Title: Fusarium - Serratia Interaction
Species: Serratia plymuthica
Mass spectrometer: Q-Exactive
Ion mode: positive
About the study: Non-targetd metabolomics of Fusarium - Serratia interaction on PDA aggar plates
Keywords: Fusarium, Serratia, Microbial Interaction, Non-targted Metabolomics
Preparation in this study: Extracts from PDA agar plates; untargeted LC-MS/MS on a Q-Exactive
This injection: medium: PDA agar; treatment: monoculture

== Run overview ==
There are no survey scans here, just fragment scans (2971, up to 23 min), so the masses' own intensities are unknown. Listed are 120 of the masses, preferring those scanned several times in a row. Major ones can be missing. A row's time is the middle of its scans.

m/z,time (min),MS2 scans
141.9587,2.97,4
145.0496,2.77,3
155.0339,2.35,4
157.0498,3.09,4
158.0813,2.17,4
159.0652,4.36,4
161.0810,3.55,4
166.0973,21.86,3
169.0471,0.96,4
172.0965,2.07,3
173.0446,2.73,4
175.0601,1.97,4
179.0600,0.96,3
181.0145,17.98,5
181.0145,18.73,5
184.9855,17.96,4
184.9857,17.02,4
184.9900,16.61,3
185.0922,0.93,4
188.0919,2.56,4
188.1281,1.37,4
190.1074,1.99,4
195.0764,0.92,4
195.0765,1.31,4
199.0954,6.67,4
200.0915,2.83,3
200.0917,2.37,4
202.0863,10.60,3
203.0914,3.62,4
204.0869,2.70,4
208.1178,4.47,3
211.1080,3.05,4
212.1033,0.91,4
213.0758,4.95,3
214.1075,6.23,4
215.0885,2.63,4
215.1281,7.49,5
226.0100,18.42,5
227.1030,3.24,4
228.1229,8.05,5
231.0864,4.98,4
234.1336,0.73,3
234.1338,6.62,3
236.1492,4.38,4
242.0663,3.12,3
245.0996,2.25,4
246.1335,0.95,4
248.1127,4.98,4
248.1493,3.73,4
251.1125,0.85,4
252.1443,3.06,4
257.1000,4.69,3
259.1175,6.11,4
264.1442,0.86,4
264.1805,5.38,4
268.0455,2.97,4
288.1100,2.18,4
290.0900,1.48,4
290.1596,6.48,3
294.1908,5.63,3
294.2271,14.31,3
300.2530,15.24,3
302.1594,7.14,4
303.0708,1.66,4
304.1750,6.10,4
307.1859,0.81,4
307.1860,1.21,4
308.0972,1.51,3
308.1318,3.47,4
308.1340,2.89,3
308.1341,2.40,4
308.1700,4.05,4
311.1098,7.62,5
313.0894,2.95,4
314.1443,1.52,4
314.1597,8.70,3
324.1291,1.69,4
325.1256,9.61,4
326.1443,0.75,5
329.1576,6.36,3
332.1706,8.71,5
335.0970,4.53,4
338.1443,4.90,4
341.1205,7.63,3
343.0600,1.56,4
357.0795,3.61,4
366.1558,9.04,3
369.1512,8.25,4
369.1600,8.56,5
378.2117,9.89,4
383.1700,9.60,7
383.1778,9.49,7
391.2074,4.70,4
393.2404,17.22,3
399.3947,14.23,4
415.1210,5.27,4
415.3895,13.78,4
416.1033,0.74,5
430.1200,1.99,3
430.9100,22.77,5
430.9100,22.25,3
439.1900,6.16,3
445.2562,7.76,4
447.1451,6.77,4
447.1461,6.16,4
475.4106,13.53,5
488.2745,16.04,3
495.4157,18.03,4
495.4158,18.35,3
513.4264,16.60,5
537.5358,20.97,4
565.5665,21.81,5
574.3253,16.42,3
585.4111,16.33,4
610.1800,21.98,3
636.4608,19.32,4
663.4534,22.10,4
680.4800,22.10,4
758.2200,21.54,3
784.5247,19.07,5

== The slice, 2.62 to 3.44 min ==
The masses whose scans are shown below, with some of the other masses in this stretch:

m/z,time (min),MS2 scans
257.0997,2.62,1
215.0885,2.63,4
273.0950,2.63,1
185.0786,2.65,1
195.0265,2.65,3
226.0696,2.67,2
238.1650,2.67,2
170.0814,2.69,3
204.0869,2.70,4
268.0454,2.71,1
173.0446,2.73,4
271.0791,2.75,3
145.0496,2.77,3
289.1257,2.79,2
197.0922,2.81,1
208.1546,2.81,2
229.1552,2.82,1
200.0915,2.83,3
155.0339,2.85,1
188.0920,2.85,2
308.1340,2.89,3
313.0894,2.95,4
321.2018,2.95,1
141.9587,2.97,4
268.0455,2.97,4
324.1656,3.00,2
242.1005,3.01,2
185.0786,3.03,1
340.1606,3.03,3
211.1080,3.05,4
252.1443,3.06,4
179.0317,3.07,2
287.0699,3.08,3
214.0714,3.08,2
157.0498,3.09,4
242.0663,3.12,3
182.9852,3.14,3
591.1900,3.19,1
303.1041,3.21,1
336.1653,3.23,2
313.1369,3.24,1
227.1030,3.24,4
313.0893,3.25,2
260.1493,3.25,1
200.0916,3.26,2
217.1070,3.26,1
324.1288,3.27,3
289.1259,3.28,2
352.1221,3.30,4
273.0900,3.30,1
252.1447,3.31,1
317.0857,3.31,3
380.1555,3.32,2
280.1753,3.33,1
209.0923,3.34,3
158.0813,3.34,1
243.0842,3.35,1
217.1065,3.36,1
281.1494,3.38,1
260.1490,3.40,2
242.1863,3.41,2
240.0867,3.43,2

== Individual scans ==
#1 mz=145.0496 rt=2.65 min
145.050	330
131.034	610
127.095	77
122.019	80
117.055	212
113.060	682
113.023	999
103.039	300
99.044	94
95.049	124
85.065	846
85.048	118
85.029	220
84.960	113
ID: Ion formula C6H9O4+; adduct and structure open.
Annotated peaks:
145.050 C6H9O4+ (precursor)
131.034 C5H7O4+ loss of CH2
117.055 C5H9O3+ loss of CO
113.023 C5H5O3+ loss of CH4O
103.039 C4H7O3+ loss of C2H2O
99.044 C5H7O2+ loss of CH2O2
85.029 C4H5O2+ loss of C2H4O2

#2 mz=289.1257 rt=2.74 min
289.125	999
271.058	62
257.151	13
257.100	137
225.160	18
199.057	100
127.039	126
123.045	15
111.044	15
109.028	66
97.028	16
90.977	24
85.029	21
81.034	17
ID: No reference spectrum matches. Formula candidates: C11H22NaO7+ 0.22. Losses from the precursor: CH4O to 257.100. Low-mass fragments fit 123.045 C7H7O2+, 97.028 C5H5O2+, 85.029 C4H5O2+, 81.034 C5H5O+.

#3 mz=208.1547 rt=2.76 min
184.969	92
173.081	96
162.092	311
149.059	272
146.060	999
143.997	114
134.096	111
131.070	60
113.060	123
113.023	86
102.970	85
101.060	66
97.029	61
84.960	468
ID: Best ion formula, uncertain: C9H22NO4+. The call may need more than this one scan. Much of the strong signal is not assigned to this ion.

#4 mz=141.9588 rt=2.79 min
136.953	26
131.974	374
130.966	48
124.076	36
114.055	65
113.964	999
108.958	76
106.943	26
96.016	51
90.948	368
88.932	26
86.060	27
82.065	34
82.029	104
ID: Reads as inorganic or metal-containing ion.

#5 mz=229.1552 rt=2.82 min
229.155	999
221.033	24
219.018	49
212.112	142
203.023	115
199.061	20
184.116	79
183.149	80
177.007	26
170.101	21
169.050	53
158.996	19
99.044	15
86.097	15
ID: Best ion formula, uncertain: C11H21N2O3+. The call may need more than this one scan.

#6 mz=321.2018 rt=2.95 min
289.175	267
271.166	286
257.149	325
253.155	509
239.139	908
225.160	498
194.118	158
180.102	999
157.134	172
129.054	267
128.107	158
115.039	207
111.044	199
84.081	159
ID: Best ion formula, uncertain: C14H29N2O6+. The call may need more than this one scan.
Annotated peaks:
289.175 C13H25N2O5+ loss of CH4O
271.166 C13H23N2O4+
257.149 C12H21N2O4+
253.155 C13H21N2O3+
239.139 C12H19N2O3+
225.160 C12H21N2O2+
194.118 C11H16NO2+
157.134 C8H17N2O+ loss of C6H12O5
129.054 C6H9O3+ loss of C8H20N2O3
128.107 C7H14NO+ loss of C7H15NO5
115.039 C5H7O3+
111.044 C6H7O2+
84.081 C5H10N+

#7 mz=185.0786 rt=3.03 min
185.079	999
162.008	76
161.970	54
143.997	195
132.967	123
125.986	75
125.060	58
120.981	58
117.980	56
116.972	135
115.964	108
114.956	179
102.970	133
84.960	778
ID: Reads as inorganic or metal-containing ion.

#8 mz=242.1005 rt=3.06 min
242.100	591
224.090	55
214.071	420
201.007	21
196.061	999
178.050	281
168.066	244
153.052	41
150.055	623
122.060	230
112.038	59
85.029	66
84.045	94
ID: Best ion formula, uncertain: C9H17NNaO5+. Much of the strong signal is not assigned to this ion.

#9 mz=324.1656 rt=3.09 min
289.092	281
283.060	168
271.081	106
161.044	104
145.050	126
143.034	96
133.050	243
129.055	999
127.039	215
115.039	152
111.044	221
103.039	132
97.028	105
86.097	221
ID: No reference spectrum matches. Formula candidates: C13H26NO8+ 0.46. Low-mass fragments fit 115.039 C5H7O3+, 103.039 C4H7O3+, 86.097 C5H12N+. Possible markers: 86.097 (leucine or isoleucine immonium).

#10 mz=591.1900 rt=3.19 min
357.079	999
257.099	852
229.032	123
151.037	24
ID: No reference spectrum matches. Formula candidates: C23H36NaO16+ 0.77. If right, neutral C23H36O16, [M+Na]+. Under C23H36NaO16+: fragments: 357.079 C13H18NaO10+, 257.099 C10H18NaO6+, 229.032 C7H10NaO7+.

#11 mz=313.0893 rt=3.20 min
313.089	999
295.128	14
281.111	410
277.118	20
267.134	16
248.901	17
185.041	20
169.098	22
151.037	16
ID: Ion C12H18NaO8+, likely [M+Na]+ of C12H18O8; structure open.

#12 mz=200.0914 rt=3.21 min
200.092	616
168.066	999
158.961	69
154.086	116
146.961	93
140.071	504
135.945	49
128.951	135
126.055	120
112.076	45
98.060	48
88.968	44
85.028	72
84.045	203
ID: Ion formula C9H14NO4+; adduct and structure open.
Annotated peaks:
200.092 C9H14NO4+ (precursor)
168.066 C8H10NO3+ loss of CH4O
154.086 C8H12NO2+ loss of CH2O2
140.071 C7H10NO2+ loss of C2H4O2
126.055 C6H8NO2+ loss of C3H6O2
112.076 C6H10NO+ loss of C3H4O3
98.060 C5H8NO+ loss of C4H6O3
85.028 C4H5O2+ loss of C5H9NO2
84.045 C4H6NO+ loss of C5H8O3

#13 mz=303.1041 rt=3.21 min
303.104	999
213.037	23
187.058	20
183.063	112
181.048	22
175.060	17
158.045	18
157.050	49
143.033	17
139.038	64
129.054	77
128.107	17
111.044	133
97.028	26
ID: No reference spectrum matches. No formula scored well. Low-mass fragments fit 111.044 C6H7O2+, 97.028 C5H5O2+.

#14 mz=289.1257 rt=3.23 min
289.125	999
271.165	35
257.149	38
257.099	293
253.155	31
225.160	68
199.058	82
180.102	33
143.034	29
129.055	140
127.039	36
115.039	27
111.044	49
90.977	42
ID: Ion C11H22NaO7+, likely [M+Na]+ of C11H22O7; structure open.
Annotated peaks:
289.125 C11H22NaO7+ (precursor)
257.099 C10H18NaO6+ loss of CH4O
199.058 C7H12NaO5+ loss of C4H10O2
143.034 C6H7O4+
129.055 C6H9O3+
127.039 C6H7O3+
115.039 C5H7O3+
111.044 C6H7O2+

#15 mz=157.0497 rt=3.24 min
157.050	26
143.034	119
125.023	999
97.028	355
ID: Ion C7H9O4+, likely [M+H]+ of C7H8O4; structure open.
Annotated peaks:
157.050 C7H9O4+ (precursor)
143.034 C6H7O4+ loss of CH2
125.023 C6H5O3+ loss of CH4O
97.028 C5H5O2+ loss of C2H4O2

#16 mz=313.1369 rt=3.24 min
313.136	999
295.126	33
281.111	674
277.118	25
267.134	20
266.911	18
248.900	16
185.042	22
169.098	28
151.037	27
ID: Ion C12H22N2NaO6+, likely [M+Na]+ of C12H22N2O6; structure open. Class: Carboxylic acids and derivatives. This ion alone may not settle the call.
Annotated peaks:
313.136 C12H22N2NaO6+ (precursor)
295.126 C12H20N2NaO5+ loss of H2O
281.111 C11H18N2NaO5+ loss of CH4O

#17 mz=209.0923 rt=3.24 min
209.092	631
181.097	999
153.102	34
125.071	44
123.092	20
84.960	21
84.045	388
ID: Ion formula C10H13N2O3+; adduct and structure open. Class: Carboxylic acids and derivatives.
Annotated peaks:
209.092 C10H13N2O3+ (precursor)
181.097 C9H13N2O2+ loss of CO
125.071 C6H9N2O+ loss of C4H4O2
84.045 C4H6NO+ loss of C6H7NO2

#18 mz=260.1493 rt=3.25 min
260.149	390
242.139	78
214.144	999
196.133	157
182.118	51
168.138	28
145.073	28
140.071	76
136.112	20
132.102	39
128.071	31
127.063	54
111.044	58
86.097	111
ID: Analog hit: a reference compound | CC(C)CC(NCCCCCC(=O)O)C(=O)O | [M+H]+ | delta +13.9793 | +O -H2. 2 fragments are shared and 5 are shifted. Likely C12H21NO5, observed as [M+H]+. Reads as CH2 oxidized to a carbonyl. The formula is firmer than the structure.
Annotated peaks:
260.149 C12H22NO5+ (precursor)
214.144 C11H20NO3+ loss of CH2O2
196.133 C11H18NO2+ loss of CH2O2 + H2O
168.138 C10H18NO+ loss of C2H4O4
140.071 C7H10NO2+ loss of C5H12O3
132.102 C6H14NO2+ loss of C6H8O3
128.071 C6H10NO2+ loss of C6H12O3
111.044 C6H7O2+ loss of C6H15NO3
86.097 C5H12N+ loss of C7H10O5

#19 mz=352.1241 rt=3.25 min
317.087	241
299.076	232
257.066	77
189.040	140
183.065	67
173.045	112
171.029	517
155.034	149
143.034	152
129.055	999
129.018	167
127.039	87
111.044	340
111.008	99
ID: Ion formula C13H22NO10+; adduct and structure open.
Annotated peaks:
317.087 C13H17O9+ loss of H2O + NH3
299.076 C13H15O8+ loss of 2 H2O + NH3
257.066 C11H13O7+
189.040 C7H9O6+ loss of C6H13NO4
183.065 C9H11O4+ loss of C4H11NO6
173.045 C7H9O5+ loss of C6H13NO5
171.029 C7H7O5+ loss of C6H15NO5
155.034 C7H7O4+ loss of C6H15NO6
143.034 C6H7O4+
129.055 C6H9O3+
129.018 C5H5O4+
127.039 C6H7O3+
111.044 C6H7O2+
111.008 C5H3O3+

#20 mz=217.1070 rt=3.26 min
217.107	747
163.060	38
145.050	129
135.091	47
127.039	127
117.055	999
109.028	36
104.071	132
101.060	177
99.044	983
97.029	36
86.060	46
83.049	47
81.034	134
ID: Ion formula C10H17O5+; adduct and structure open.
Annotated peaks:
217.107 C10H17O5+ (precursor)
145.050 C6H9O4+ loss of C4H8O
127.039 C6H7O3+ loss of C4H10O2
117.055 C5H9O3+ loss of C5H8O2
101.060 C5H9O2+ loss of C5H8O3
99.044 C5H7O2+ loss of C5H10O3
83.049 C5H7O+ loss of C5H10O4
81.034 C5H5O+ loss of C5H12O4

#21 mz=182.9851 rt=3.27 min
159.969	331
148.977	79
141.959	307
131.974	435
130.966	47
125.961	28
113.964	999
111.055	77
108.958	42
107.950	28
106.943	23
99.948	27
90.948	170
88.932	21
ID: Reads as inorganic or metal-containing ion.

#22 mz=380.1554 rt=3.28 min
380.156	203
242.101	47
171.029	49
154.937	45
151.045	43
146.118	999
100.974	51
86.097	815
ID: Formula only (level 4): ion C15H26NO10+; adduct uncertain.
Annotated peaks:
380.156 C15H26NO10+ (precursor)
242.101 C11H16NO5+ loss of C4H10O5
171.029 C7H7O5+

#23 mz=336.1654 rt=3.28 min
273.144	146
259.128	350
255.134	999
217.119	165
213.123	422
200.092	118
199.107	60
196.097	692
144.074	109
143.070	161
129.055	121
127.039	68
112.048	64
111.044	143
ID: Best ion formula, uncertain: C13H23N5NaO4+. This ion alone may not settle the call.
Annotated peaks:
255.134 C12H19N2O4+ loss of CH4N3Na
217.119 C9H17N2O4+ loss of C4H6N3Na
213.123 C10H17N2O3+ loss of C3H6N3NaO
200.092 C9H14NO4+ loss of C4H9N4Na
199.107 C9H15N2O3+ loss of C4H8N3NaO
196.097 C10H14NO3+ loss of C3H9N4NaO
144.074 C3H11N3NaO2+ loss of C10H12N2O2
143.070 C7H11O3+ loss of C6H12N5NaO
129.055 C6H9O3+
127.039 C6H7O3+
111.044 C6H7O2+

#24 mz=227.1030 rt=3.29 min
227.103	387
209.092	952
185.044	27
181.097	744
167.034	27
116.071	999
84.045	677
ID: Ion C10H15N2O4+, likely [M+H]+ of C10H14N2O4; structure open. Class: Carboxylic acids and derivatives.
Annotated peaks:
227.103 C10H15N2O4+ (precursor)
209.092 C10H13N2O3+ loss of H2O
181.097 C9H13N2O2+ loss of CH2O2
116.071 C5H10NO2+ loss of C5H5NO2
84.045 C4H6NO+ loss of C6H9NO3
Chance of each structure for C10H14N2O4 [M+H]+:
PyroGlu-Pro, O=C1CCC(C(=O)N2CCCC2C(=O)O)N1: 45%
CC1=NC(C(=O)N2CCCC2C(=O)O)CO1: 5%
Cyclo(Pro-Glu), O=C(O)CCC1NC(=O)C2CCCN2C1=O: 3%
something else: 47%

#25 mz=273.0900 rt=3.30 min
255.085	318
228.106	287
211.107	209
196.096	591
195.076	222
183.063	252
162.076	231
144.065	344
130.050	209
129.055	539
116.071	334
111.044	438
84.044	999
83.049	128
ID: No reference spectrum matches. Formula candidates: C11H17N2O4S+ 0.36. Low-mass fragments fit 144.065 C6H10NO3+, 130.050 C5H8NO3+, 116.071 C5H10NO2+, 111.044 C6H7O2+, 84.044 C4H6NO+, 83.049 C5H7O+. Possible markers: 84.044 (glutamate or glutamine fragment).

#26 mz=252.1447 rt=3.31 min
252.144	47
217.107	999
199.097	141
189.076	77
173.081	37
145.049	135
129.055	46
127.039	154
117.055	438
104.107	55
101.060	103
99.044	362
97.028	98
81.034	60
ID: Ion C10H22NO6+, likely [M+NH4]+ of C10H18O6; structure open.
Annotated peaks:
252.144 C10H22NO6+ (precursor)
217.107 C10H17O5+ loss of H2O + NH3
199.097 C10H15O4+ loss of 2 H2O + NH3
189.076 C8H13O5+
129.055 C6H9O3+
127.039 C6H7O3+
117.055 C5H9O3+ loss of C5H13NO3
101.060 C5H9O2+ loss of C5H13NO4
99.044 C5H7O2+
97.028 C5H5O2+
81.034 C5H5O+

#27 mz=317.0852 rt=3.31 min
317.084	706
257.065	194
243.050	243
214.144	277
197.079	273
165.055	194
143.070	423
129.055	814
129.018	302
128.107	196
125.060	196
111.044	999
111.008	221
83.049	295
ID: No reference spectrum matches. No formula scored well. Losses from the precursor: C2H4O2 to 257.065. Low-mass fragments fit 125.060 C7H9O2+, 111.008 C5H3O3+, 83.049 C5H7O+.

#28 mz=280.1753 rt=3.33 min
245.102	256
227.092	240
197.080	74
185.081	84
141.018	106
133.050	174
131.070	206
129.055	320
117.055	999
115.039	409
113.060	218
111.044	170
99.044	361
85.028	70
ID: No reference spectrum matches. Formula candidates: C12H26NO6+ 0.66. Under C12H26NO6+: assigned ions: 185.081 C9H13O4+, 141.018 C6H5O4+, 133.050 C5H9O4+, 131.070 C6H11O3+, 129.055 C6H9O3+, 117.055 C5H9O3+, 115.039 C5H7O3+, 113.060 C6H9O2+, 111.044 C6H7O2+, 99.044 C5H7O2+, 85.028 C4H5O2+.

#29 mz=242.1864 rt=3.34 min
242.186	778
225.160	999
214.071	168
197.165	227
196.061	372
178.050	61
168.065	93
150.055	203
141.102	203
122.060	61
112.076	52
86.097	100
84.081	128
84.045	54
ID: Ion C12H24N3O2+, likely [M+H]+ of C12H23N3O2; structure open.
Annotated peaks:
242.186 C12H24N3O2+ (precursor)
225.160 C12H21N2O2+ loss of NH3
197.165 C11H21N2O+ loss of CH3NO
141.102 C7H13N2O+ loss of C5H11NO
122.060 C7H8NO+
112.076 C6H10NO+ loss of C6H14N2O
86.097 C5H12N+ loss of C7H12N2O2
84.081 C5H10N+ loss of C7H14N2O2
84.045 C4H6NO+ loss of C8H18N2O
Chance of each structure for C12H23N3O2 [M+H]+:
3-(4-aminobutyl)-6-(2-methylpropyl)piperazine-2,5-dione, CC(C)CC1NC(=O)C(CCCCN)NC1=O: 34%
3-(4-aminobutyl)-6-[(2S)-butan-2-yl]piperazine-2,5-dione, CCC(C)C1NC(=O)C(CCCCN)NC1=O (in silico): 5%
something else: 61%

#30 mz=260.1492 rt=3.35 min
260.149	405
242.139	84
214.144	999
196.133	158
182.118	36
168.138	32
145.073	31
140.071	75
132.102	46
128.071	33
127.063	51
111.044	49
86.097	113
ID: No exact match. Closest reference: a known compound, CC(C)CC(NCCCCCC(=O)O)C(=O)O ([M+H]+ 246.1700), shifted by +13.9793 (+O -H2). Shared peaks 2, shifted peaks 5. Ion C12H22NO5+, neutral C12H21NO5. Most simply CH2 oxidized to a carbonyl, position undetermined. The scaffold is a hypothesis.
Annotated peaks:
260.149 C12H22NO5+ (precursor)
214.144 C11H20NO3+ loss of CH2O2
196.133 C11H18NO2+ loss of CH2O2 + H2O
168.138 C10H18NO+ loss of C2H4O4
140.071 C7H10NO2+ loss of C5H12O3
132.102 C6H14NO2+ loss of C6H8O3
128.071 C6H10NO2+ loss of C6H12O3
111.044 C6H7O2+ loss of C6H15NO3
86.097 C5H12N+ loss of C7H10O5

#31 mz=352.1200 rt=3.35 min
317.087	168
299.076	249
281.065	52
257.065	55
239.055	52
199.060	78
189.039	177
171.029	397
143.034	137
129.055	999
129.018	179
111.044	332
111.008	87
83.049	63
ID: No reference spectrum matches. No formula scored well. Low-mass fragments fit 111.008 C5H3O3+, 83.049 C5H7O+.

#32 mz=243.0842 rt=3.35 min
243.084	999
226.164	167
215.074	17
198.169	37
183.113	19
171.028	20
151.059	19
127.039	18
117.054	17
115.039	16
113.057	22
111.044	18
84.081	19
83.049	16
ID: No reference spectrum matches. No formula scored well. Low-mass fragments fit 117.054 C5H9O3+, 115.039 C5H7O3+, 84.081 C5H10N+, 83.049 C5H7O+.

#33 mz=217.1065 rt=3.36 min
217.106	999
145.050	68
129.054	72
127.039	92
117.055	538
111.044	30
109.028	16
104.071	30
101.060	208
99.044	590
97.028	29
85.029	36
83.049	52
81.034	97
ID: Ion formula C10H17O5+; adduct and structure open.
Annotated peaks:
217.106 C10H17O5+ (precursor)
145.050 C6H9O4+ loss of C4H8O
129.054 C6H9O3+ loss of C4H8O2
127.039 C6H7O3+ loss of C4H10O2
117.055 C5H9O3+ loss of C5H8O2
111.044 C6H7O2+ loss of C4H10O3
101.060 C5H9O2+ loss of C5H8O3
99.044 C5H7O2+ loss of C5H10O3
97.028 C5H5O2+ loss of C5H12O3
85.029 C4H5O2+ loss of C6H12O3
83.049 C5H7O+ loss of C5H10O4
81.034 C5H5O+ loss of C5H12O4

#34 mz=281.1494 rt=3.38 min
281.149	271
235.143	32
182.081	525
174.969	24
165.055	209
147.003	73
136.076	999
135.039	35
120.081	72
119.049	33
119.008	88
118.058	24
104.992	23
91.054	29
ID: Ion C14H21N2O4+, likely [M+H]+ of C14H20N2O4; structure open. Class: Carboxylic acids and derivatives.
Annotated peaks:
281.149 C14H21N2O4+ (precursor)
182.081 C9H12NO3+ loss of C5H9NO
165.055 C9H9O3+ loss of C5H12N2O
136.076 C8H10NO+ loss of C6H11NO3
120.081 C8H10N+ loss of C6H11NO4
119.008 C2H3N2O4+ loss of C12H18
Chance of each structure for C14H20N2O4 [M+H]+:
Val-Tyr, CC(C)C(N)C(=O)NC(Cc1ccc(O)cc1)C(=O)O: 13%
2-(5-aminopentanoylamino)-3-(4-hydroxyphenyl)propanoic acid, NCCCCC(=O)NC(Cc1ccc(O)cc1)C(=O)O: 9%
Tyrosyl-Valine, CC(C)C(NC(=O)C(N)Cc1ccc(O)cc1)C(=O)O: 6%
something else: 72%

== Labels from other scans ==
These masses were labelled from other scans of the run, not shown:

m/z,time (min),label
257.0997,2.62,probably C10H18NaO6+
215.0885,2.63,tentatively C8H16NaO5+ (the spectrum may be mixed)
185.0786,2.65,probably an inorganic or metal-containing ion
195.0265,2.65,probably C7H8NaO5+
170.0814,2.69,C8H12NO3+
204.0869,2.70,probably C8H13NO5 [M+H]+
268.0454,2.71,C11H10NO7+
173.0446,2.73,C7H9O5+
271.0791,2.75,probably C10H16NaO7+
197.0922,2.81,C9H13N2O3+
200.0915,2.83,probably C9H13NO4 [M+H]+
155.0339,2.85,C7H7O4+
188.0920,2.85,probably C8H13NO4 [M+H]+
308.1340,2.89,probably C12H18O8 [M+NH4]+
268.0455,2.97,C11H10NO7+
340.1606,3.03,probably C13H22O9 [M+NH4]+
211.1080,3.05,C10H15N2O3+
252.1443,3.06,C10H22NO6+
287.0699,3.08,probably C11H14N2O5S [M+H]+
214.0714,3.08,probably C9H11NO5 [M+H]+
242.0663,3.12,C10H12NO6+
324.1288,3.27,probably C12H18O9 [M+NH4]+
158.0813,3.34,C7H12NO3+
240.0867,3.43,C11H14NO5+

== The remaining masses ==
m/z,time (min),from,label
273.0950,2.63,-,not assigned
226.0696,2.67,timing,probably [M+Na]+ of the molecule that gives 204.0869 (C8H13NO5)
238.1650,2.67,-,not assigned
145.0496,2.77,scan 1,C6H9O4+
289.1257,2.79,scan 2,not assigned
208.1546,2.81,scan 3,tentatively C9H22NO4+ (the spectrum may be mixed)
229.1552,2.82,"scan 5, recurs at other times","tentatively C11H21N2O3+ (perhaps background, or a peak's tail)"
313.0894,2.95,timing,probably [M+Na]+ of the molecule that gives 308.1340 (C12H18O8)
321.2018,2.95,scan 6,tentatively C14H29N2O6+
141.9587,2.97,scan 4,probably an inorganic or metal-containing ion
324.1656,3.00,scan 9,not assigned
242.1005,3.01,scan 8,tentatively C9H17NNaO5+ (the spectrum may be mixed)
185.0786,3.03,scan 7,probably an inorganic or metal-containing ion
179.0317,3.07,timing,probably [M+Na]+ of the molecule that gives 157.0498 (C7H8O4)
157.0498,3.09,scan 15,probably C7H8O4 [M+H]+
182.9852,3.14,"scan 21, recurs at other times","probably an inorganic or metal-containing ion (perhaps background, or a peak's tail)"
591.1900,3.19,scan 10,not assigned
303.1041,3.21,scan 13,not assigned
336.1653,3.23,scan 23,tentatively C13H23N5NaO4+
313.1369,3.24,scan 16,probably C12H22N2O6 [M+Na]+
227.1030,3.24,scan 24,probably C10H14N2O4 [M+H]+
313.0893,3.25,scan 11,probably C12H18O8 [M+Na]+
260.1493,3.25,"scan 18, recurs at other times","probably C12H21NO5 [M+H]+ (perhaps background, or a peak's tail)"
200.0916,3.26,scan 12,C9H14NO4+
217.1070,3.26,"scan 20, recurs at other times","C10H17O5+ (perhaps background, or a peak's tail)"
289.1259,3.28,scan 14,probably C11H22O7 [M+Na]+
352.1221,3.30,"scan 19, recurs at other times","C13H22NO10+ (perhaps background, or a peak's tail)"
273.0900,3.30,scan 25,not assigned
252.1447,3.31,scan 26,probably C10H18O6 [M+NH4]+
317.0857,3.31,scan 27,not assigned
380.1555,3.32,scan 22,C15H26NO10+
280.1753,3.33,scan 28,not assigned
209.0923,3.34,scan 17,C10H13N2O3+
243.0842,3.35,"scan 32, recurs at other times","not assigned (perhaps background, or a peak's tail)"
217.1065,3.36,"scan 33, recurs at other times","C10H17O5+ (perhaps background, or a peak's tail)"
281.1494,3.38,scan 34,probably C14H20N2O4 [M+H]+
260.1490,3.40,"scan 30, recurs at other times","probably C12H21NO5 [M+H]+ (perhaps background, or a peak's tail)"
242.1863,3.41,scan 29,probably C12H23N3O2 [M+H]+

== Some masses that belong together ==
- At 2.70 min, 2 masses probably come from one molecule, C8H13NO5: 204.0869 [M+H]+ and 226.0696 [M+Na]+.
- At 2.89 min, 2 masses probably come from one molecule, C12H18O8: 308.1340 [M+NH4]+ and 313.0894 [M+Na]+.
- At 3.09 min, 2 masses probably come from one molecule, C7H8O4: 157.0498 [M+H]+ and 179.0317 [M+Na]+.